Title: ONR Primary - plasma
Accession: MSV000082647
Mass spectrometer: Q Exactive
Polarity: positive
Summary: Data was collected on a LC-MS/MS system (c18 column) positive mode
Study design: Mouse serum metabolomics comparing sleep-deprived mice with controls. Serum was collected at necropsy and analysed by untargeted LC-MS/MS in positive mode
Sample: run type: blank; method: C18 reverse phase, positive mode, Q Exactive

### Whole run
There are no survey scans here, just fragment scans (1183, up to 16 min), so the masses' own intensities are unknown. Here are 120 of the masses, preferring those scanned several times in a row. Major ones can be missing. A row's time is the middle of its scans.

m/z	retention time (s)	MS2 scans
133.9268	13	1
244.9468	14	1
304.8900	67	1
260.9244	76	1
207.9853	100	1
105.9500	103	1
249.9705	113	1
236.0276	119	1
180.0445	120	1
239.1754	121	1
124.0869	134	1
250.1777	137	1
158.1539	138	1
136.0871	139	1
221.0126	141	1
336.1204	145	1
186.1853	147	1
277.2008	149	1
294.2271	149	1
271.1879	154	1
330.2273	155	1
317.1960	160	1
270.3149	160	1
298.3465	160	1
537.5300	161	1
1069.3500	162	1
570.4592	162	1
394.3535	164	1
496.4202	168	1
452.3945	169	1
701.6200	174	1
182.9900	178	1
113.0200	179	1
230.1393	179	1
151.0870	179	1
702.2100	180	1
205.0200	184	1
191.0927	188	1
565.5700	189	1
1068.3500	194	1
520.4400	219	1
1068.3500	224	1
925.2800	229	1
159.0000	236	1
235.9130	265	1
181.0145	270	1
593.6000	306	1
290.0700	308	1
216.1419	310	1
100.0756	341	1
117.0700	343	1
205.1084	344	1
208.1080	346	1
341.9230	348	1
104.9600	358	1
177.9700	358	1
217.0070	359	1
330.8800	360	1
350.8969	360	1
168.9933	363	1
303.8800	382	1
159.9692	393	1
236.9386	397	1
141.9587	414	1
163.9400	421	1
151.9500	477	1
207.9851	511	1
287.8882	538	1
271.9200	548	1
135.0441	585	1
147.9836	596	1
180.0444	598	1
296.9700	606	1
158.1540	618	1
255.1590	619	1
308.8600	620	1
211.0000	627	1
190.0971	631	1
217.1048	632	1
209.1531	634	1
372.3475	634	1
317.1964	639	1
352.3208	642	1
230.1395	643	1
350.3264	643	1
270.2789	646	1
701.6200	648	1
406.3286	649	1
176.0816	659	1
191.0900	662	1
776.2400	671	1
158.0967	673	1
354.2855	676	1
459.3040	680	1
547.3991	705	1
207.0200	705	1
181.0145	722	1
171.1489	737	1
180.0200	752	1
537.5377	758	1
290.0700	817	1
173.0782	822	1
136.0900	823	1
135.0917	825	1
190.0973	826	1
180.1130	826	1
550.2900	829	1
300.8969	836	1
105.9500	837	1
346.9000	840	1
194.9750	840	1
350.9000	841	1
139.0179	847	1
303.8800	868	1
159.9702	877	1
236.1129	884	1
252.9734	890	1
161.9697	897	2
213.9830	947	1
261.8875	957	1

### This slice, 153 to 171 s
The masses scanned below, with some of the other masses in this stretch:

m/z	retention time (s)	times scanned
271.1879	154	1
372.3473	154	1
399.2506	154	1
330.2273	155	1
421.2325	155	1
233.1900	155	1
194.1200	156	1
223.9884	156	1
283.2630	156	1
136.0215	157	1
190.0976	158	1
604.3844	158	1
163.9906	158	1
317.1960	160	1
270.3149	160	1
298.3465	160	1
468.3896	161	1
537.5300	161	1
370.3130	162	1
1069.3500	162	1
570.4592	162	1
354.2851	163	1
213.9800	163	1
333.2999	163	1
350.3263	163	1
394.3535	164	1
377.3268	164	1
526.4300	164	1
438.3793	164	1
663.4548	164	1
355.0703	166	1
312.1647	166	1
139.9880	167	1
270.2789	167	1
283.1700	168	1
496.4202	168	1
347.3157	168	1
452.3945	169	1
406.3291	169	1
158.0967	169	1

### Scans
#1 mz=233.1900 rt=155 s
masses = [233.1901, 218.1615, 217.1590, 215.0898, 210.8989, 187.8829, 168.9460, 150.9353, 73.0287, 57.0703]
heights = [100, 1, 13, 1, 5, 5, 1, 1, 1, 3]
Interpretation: Best ion formula, uncertain: C16H25O+.
Peaks: 57.0703 C4H9+; 217.1590 C15H21O+ (CH4 lost); 233.1901 precursor

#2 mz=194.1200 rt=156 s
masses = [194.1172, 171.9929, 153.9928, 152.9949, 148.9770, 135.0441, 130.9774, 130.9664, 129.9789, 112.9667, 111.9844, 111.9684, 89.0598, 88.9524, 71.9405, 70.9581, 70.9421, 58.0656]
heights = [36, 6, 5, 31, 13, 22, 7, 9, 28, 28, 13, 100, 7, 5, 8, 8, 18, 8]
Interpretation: Not annotated.

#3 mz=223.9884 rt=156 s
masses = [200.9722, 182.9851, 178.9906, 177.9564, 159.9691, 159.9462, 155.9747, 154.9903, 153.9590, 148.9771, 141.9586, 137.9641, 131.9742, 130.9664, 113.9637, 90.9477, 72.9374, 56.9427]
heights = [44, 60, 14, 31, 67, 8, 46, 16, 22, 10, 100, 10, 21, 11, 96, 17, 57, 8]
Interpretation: Likely inorganic or metal-containing ion.

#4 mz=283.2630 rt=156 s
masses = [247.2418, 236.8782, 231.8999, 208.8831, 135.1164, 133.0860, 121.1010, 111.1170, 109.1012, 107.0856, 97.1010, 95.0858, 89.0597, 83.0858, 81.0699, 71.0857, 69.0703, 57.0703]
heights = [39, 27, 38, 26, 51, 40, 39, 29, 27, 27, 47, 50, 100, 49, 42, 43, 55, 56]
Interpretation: A weak lead: FA 18:1, C18H34O2, [M+H]+.
Peaks: 57.0703 C4H9+; 69.0703 C5H9+; 71.0857 C5H11+; 81.0699 C6H9+; 83.0858 C6H11+; 95.0858 C7H11+; 97.1010 C7H13+; 107.0856 C8H11+; 109.1012 C8H13+; 111.1170 C8H15+; 121.1010 C9H13+; 135.1164 C10H15+; 247.2418 C18H31+ (2 H2O lost)

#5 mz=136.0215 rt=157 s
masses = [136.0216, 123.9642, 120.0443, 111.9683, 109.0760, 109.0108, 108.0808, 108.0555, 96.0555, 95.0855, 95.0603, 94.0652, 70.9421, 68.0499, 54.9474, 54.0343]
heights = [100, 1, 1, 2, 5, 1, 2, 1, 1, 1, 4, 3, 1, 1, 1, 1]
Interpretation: Mass differences fit HCN to 109.0108.

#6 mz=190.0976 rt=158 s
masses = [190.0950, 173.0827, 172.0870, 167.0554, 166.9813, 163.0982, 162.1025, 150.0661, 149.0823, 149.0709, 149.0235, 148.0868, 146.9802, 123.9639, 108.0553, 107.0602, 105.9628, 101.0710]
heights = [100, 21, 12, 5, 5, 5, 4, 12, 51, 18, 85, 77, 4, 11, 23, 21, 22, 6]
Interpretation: Mass differences fit H2O to 172.0870, C2H2O to 148.0868.

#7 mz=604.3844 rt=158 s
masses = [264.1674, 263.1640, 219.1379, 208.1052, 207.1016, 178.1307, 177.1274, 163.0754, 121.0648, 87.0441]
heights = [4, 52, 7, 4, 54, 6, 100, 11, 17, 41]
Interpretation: Likely Cc1cc(CCC(=O)OCCOCCOCCOC(=O)CCc2cc(C)c(O)c(C(C)(C)C)c2)cc(C(C)(C)C)c1O (C34H50O8, [M+NH4]+). Likely class: Benzene and substituted derivatives.
Ranked candidates for C34H50O8 [M+NH4]+: Cc1cc(CCC(=O)OCCOCCOCCOC(=O)CCc2cc(C)c(O)c(C(C)(C)C)c2)cc(C(C)(C)C)c1O: 85%; something else: 15%
Peaks: 87.0441 C4H7O2+; 121.0648 C8H9O+; 163.0754 C10H11O2+; 177.1274 C12H17O+ (piece *Cc1cc(C)c(O)c(C(C)(C)C)c1); 207.1016 C12H15O3+; 219.1379 C14H19O2+ (piece *C(=O)CCc1cc(C)c(O)c(C(C)(C)C)c1); 263.1640 C16H23O3+ (piece *CCOC(=O)CCc1cc(C)c(O)c(C(C)(C)C)c1)

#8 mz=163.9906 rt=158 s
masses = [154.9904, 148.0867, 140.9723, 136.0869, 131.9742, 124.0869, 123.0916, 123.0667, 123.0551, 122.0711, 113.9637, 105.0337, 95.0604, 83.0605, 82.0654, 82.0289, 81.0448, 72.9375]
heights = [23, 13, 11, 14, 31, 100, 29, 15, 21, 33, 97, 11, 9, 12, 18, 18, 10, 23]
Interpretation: No confident match or formula.

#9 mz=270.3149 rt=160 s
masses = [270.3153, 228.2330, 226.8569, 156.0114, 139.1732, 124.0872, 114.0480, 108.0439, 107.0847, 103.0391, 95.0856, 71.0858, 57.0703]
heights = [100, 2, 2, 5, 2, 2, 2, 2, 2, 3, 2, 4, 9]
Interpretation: Composition C18H40N+; not identified further.

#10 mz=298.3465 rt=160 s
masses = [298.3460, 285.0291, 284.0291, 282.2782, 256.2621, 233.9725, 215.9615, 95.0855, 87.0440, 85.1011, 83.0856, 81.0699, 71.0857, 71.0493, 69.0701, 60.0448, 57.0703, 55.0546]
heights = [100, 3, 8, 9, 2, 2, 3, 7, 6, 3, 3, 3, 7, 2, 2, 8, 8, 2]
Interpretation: Composition C20H44N+; not identified further. This scan alone may not settle the call.

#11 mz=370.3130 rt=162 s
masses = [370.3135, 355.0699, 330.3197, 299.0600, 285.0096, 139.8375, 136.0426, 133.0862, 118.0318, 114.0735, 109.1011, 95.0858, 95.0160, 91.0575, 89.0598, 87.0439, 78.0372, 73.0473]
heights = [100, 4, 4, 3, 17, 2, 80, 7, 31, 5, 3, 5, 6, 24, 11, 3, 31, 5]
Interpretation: Unassigned.

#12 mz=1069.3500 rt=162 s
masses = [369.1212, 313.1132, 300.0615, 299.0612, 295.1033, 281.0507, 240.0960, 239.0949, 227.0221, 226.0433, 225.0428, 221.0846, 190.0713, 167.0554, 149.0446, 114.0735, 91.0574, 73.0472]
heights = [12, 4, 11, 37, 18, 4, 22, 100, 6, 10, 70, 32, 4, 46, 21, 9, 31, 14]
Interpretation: Likely siloxane background ion.

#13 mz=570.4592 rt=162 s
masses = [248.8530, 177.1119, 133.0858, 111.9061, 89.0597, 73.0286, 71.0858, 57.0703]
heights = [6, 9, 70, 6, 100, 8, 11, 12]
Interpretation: [M+NH4]+ of C29H60O9; a weak lead is CCCCCCCCCCCCCOCCOCCOCCOCCOCCOCCOCCOCCO or something close to it. Likely class: Organooxygen compounds.
Peaks: 57.0703 C4H9+; 71.0858 C5H11+; 73.0286 C3H5O2+; 89.0597 C4H9O2+; 133.0858 C6H13O3+; 177.1119 C8H17O4+

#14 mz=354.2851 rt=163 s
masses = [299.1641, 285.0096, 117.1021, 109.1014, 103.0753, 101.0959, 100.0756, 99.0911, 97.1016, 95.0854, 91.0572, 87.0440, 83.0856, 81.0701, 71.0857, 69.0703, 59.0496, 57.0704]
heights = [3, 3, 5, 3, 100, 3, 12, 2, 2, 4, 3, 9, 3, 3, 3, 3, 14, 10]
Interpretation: Likely formula C17H36O6 ([M+NH4]+, ion C17H40NO6+).
Ranked candidates for C17H36O6 [M+NH4]+: CCCCOCCOCCOCOCCOCCOCCCC: 23%; something else: 77%
Peaks: 57.0704 C4H9+; 59.0496 C3H7O+; 87.0440 C4H7O2+; 103.0753 C5H11O2+

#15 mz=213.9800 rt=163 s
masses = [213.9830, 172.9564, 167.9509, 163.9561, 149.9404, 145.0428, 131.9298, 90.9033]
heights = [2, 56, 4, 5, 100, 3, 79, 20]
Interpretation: Likely inorganic or metal-containing ion.

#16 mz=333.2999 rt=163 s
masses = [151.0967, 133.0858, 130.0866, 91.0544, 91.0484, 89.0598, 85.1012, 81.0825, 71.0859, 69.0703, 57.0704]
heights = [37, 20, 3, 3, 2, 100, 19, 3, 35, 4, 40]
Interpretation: [M+H]+ of C19H40O4; a weak lead is 2-[2-(2-tridecoxyethoxy)ethoxy]ethanol, CCCCCCCCCCCCCOCCOCCOCCO or something close to it.
Ranked candidates for C19H40O4 [M+H]+: 2-[2-(2-tridecoxyethoxy)ethoxy]ethanol, CCCCCCCCCCCCCOCCOCCOCCO: 38%; 2-[2-[2-(11-methyldodecoxy)ethoxy]ethoxy]ethanol, CC(C)CCCCCCCCCCOCCOCCOCCO: 4%; something else: 58%
Peaks: 57.0704 C4H9+; 69.0703 C5H9+; 71.0859 C5H11+; 85.1012 C6H13+; 151.0967 C6H15O4+

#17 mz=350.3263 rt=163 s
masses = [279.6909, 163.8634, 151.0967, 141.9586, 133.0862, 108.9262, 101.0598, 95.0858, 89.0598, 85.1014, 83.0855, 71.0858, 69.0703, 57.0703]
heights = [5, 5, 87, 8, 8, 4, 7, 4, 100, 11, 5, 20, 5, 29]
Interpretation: Appears at about the same time as scan 16, and together they fit one molecule, C19H40O4, as [M+H]+ there and [M+NH4]+ here. [M+NH4]+ of C19H40O4; a weak lead is 2-[2-(2-tridecoxyethoxy)ethoxy]ethanol, CCCCCCCCCCCCCOCCOCCOCCO or something close to it. Likely class: Organooxygen compounds.
Ranked candidates for C19H40O4 [M+NH4]+: 2-[2-(2-tridecoxyethoxy)ethoxy]ethanol, CCCCCCCCCCCCCOCCOCCOCCO: 34%; 2-[2-[2-(11-methyldodecoxy)ethoxy]ethoxy]ethanol, CC(C)CCCCCCCCCCOCCOCCOCCO: 7%; something else: 59%
Peaks: 57.0703 C4H9+; 69.0703 C5H9+; 71.0858 C5H11+; 83.0855 C6H11+; 85.1014 C6H13+; 95.0858 C7H11+; 101.0598 C5H9O2+; 151.0967 C6H15O4+

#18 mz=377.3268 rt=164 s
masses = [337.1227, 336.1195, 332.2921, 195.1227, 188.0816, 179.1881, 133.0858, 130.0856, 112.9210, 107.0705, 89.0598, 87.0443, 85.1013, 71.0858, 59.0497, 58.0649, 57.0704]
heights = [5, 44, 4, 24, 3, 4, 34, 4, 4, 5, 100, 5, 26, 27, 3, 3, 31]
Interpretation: [M+H]+ of C21H44O5; a weak lead is 2-[2-[2-(2-tridecoxyethoxy)ethoxy]ethoxy]ethanol, CCCCCCCCCCCCCOCCOCCOCCOCCO or something close to it. Likely class: Organooxygen compounds.
Ranked candidates for C21H44O5 [M+H]+: 2-[2-[2-(2-tridecoxyethoxy)ethoxy]ethoxy]ethanol, CCCCCCCCCCCCCOCCOCCOCCOCCO: 39%; something else: 61%
Peaks: 57.0704 C4H9+; 71.0858 C5H11+; 85.1013 C6H13+; 87.0443 C4H7O2+; 107.0705 C4H11O3+; 195.1227 C8H19O5+

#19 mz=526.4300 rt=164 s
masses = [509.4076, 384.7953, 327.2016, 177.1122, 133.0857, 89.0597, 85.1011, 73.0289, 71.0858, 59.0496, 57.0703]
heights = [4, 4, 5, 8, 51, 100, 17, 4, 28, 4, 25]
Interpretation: [M+NH4]+ of C27H56O8; a weak lead is CCCCCCCCCCCCCOCCOCCOCCOCCOCCOCCOCCO or something close to it. Likely class: Organooxygen compounds.
Ranked candidates for C27H56O8 [M+NH4]+: CCCCCCCCCCCCCOCCOCCOCCOCCOCCOCCOCCO: 41%; CC(C)CCCCCCCCCCOCCOCCOCCOCCOCCOCCOCCO: 4%; something else: 55%
Peaks: 57.0703 C4H9+; 59.0496 C3H7O+; 71.0858 C5H11+; 73.0289 C3H5O2+; 85.1011 C6H13+; 327.2016 C14H31O8+; 509.4076 C27H57O8+ (NH3 lost)

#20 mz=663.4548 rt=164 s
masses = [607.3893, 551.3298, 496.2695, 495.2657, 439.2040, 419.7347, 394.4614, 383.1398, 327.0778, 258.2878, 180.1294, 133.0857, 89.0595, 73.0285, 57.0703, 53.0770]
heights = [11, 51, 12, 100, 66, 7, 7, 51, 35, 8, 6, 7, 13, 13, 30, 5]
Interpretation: [M+H]+ of C42H63O4P; probably Tris(2,4-di-tert-butylphenyl)phosphate, CC(C)(C)c1ccc(OP(=O)(Oc2ccc(C(C)(C)C)cc2C(C)(C)C)Oc2ccc(C(C)(C)C)cc2C(C)(C)C)c(C(C)(C)C)c1 or a near isomer.
Ranked candidates for C42H63O4P [M+H]+: Tris(2,4-di-tert-butylphenyl)phosphate, CC(C)(C)c1ccc(OP(=O)(Oc2ccc(C(C)(C)C)cc2C(C)(C)C)Oc2ccc(C(C)(C)C)cc2C(C)(C)C)c(C(C)(C)C)c1: 30%; tris(3,5-ditert-butylphenyl) phosphate, CC(C)(C)c1cc(OP(=O)(Oc2cc(C(C)(C)C)cc(C(C)(C)C)c2)Oc2cc(C(C)(C)C)cc(C(C)(C)C)c2)cc(C(C)(C)C)c1: 5%; tris[2-(2,4,4-trimethylpentan-2-yl)phenyl] phosphate, CC(C)(C)CC(C)(C)c1ccccc1OP(=O)(Oc1ccccc1C(C)(C)CC(C)(C)C)Oc1ccccc1C(C)(C)CC(C)(C)C: 5%; something else: 60%
Peaks: 57.0703 C4H9+; 327.0778 C18H16O4P+; 383.1398 C22H24O4P+; 439.2040 C26H32O4P+; 495.2657 C30H40O4P+; 551.3298 C34H48O4P+; 607.3893 C38H56O4P+ (C4H8 lost)

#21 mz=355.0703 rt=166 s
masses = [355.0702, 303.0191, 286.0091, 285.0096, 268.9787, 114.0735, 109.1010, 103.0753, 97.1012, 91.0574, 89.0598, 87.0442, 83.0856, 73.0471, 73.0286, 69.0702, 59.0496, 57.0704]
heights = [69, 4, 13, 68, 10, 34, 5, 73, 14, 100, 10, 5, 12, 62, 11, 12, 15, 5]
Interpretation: Unassigned.

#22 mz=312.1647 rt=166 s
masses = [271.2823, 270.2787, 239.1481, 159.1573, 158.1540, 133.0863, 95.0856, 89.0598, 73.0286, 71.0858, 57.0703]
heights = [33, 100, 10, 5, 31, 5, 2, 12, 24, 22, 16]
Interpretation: No annotation.

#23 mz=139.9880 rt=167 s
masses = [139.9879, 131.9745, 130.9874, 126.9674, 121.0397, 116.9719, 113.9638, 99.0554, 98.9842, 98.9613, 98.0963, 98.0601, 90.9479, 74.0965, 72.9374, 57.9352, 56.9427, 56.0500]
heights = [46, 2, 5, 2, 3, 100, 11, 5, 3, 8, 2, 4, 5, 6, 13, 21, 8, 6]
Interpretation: Likely inorganic or metal-containing ion.

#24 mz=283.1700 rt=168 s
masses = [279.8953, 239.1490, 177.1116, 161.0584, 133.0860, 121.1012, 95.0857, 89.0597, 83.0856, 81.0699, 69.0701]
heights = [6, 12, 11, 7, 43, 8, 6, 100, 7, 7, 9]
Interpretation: No confident match or formula.

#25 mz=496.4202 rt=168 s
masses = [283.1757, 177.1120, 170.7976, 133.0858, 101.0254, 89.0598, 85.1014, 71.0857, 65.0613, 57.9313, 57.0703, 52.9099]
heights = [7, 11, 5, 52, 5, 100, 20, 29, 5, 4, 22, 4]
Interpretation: [M+NH4]+ of C26H54O7; a weak lead is 3,6,9,12,15,18-Hexaoxadotriacontan-1-ol, CCCCCCCCCCCCCCOCCOCCOCCOCCOCCOCCO or something close to it.
Ranked candidates for C26H54O7 [M+NH4]+: 3,6,9,12,15,18-Hexaoxadotriacontan-1-ol, CCCCCCCCCCCCCCOCCOCCOCCOCCOCCOCCO: 47%; something else: 53%
Peaks: 57.0703 C4H9+; 71.0857 C5H11+; 85.1014 C6H13+; 283.1757 C12H27O7+

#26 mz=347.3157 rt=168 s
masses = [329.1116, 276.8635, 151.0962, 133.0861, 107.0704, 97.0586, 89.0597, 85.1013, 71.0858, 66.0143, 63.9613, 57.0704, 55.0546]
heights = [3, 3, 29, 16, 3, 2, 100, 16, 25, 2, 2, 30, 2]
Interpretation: [M+H]+ of C20H42O4; a weak lead is 2-[2-(2-tetradecoxyethoxy)ethoxy]ethanol, CCCCCCCCCCCCCCOCCOCCOCCO or something close to it.
Ranked candidates for C20H42O4 [M+H]+: 2-[2-(2-tetradecoxyethoxy)ethoxy]ethanol, CCCCCCCCCCCCCCOCCOCCOCCO: 41%; something else: 59%
Peaks: 57.0704 C4H9+; 71.0858 C5H11+; 85.1013 C6H13+; 151.0962 C6H15O4+

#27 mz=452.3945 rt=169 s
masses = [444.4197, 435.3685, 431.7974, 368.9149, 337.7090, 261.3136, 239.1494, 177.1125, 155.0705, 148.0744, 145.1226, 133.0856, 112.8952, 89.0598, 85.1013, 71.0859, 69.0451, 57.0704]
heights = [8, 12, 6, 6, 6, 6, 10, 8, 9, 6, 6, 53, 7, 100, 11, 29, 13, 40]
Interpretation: [M+NH4]+ of C24H50O6; a weak lead is CCCCCCCCCCCCCCOCCOCCOCCOCCOCCO or something close to it.
Peaks: 57.0704 C4H9+; 71.0859 C5H11+; 85.1013 C6H13+; 145.1226 C8H17O2+; 155.0705 C8H11O3+; 239.1494 C10H23O6+; 435.3685 C24H51O6+ (NH3 lost)

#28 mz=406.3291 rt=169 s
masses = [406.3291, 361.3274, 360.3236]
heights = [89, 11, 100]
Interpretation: Likely formula C23H45NO3 ([M+Na]+, ion C23H45NNaO3+). This ion alone may not settle the call.
Peaks: 360.3236 C22H43NNaO+ (CH2O2 lost); 406.3291 precursor

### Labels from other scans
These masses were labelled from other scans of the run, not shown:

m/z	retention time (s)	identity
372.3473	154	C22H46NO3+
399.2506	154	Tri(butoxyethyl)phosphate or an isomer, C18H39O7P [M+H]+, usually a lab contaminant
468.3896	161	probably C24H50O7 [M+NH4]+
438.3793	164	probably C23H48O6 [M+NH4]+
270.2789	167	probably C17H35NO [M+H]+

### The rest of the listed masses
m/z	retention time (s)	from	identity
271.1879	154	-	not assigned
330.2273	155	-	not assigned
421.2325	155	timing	probably [M+Na]+ of the molecule that gives 399.2506 (Tri(butoxyethyl)phosphate or an isomer), usually a lab contaminant
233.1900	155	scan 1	tentatively C16H25O+
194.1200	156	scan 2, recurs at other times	not assigned (perhaps background, or a peak's tail)
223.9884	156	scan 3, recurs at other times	probably an inorganic or metal-containing ion (perhaps background, or a peak's tail)
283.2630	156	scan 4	tentatively FA 18:1, C18H34O2 [M+H]+
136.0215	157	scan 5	not assigned
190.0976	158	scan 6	not assigned
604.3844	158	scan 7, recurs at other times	likely Cc1cc(CCC(=O)OCCOCCOCCOC(=O)CCc2cc(C)c(O)c(C(C)(C)C)c2)cc(C(C)(C)C)c1O, C34H50O8 [M+NH4]+, usually a lab contaminant (perhaps background, or a peak's tail)
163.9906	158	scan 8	not assigned
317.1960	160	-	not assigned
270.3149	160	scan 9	probably C18H40N+
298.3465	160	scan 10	probably C20H44N+
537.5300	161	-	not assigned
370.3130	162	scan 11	not assigned
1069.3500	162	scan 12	probably a siloxane background ion
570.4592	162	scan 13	tentatively CCCCCCCCCCCCCOCCOCCOCCOCCOCCOCCOCCOCCO or an isomer, C29H60O9 [M+NH4]+, usually a lab contaminant
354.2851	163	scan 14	probably C17H36O6 [M+NH4]+
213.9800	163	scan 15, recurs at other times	probably an inorganic or metal-containing ion (perhaps background, or a peak's tail)
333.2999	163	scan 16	tentatively 2-[2-(2-tridecoxyethoxy)ethoxy]ethanol or an isomer, C19H40O4 [M+H]+, usually a lab contaminant
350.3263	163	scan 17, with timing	probably [M+NH4]+ of the molecule that gives 333.2999 (tentatively 2-[2-(2-tridecoxyethoxy)ethoxy]ethanol or an isomer), usually a lab contaminant
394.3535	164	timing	probably [M+NH4]+ of the molecule that gives 377.3268 (C21H44O5), usually a lab contaminant
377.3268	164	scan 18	tentatively 2-[2-[2-(2-tridecoxyethoxy)ethoxy]ethoxy]ethanol or an isomer, C21H44O5 [M+H]+, usually a lab contaminant
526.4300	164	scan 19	tentatively CCCCCCCCCCCCCOCCOCCOCCOCCOCCOCCOCCO or an isomer, C27H56O8 [M+NH4]+, usually a lab contaminant
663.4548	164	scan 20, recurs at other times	likely Tris(2,4-di-tert-butylphenyl)phosphate or an isomer, C42H63O4P [M+H]+, usually a lab contaminant (perhaps background, or a peak's tail)
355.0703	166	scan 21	not assigned
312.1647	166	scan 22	not assigned
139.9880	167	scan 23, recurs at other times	probably an inorganic or metal-containing ion (perhaps background, or a peak's tail)
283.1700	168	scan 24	not assigned
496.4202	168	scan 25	tentatively 3,6,9,12,15,18-Hexaoxadotriacontan-1-ol or an isomer, C26H54O7 [M+NH4]+, usually a lab contaminant
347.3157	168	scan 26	tentatively 2-[2-(2-tetradecoxyethoxy)ethoxy]ethanol or an isomer, C20H42O4 [M+H]+, usually a lab contaminant
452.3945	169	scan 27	tentatively CCCCCCCCCCCCCCOCCOCCOCCOCCOCCO or an isomer, C24H50O6 [M+NH4]+, usually a lab contaminant
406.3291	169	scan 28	probably C23H45NO3 [M+Na]+
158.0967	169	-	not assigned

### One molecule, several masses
- At 154 s, 2 masses probably come from one molecule, Tri(butoxyethyl)phosphate or an isomer (C18H39O7P), usually a lab contaminant: 399.2506 [M+H]+ and 421.2325 [M+Na]+.
- At 163 s, 2 masses probably come from one molecule, tentatively 2-[2-(2-tridecoxyethoxy)ethoxy]ethanol or an isomer (C19H40O4), usually a lab contaminant: 333.2999 [M+H]+ and 350.3263 [M+NH4]+.
- At 164 s, 2 masses probably come from one molecule, tentatively 2-[2-[2-(2-tridecoxyethoxy)ethoxy]ethoxy]ethanol or an isomer (C21H44O5), usually a lab contaminant: 377.3268 [M+H]+ and 394.3535 [M+NH4]+.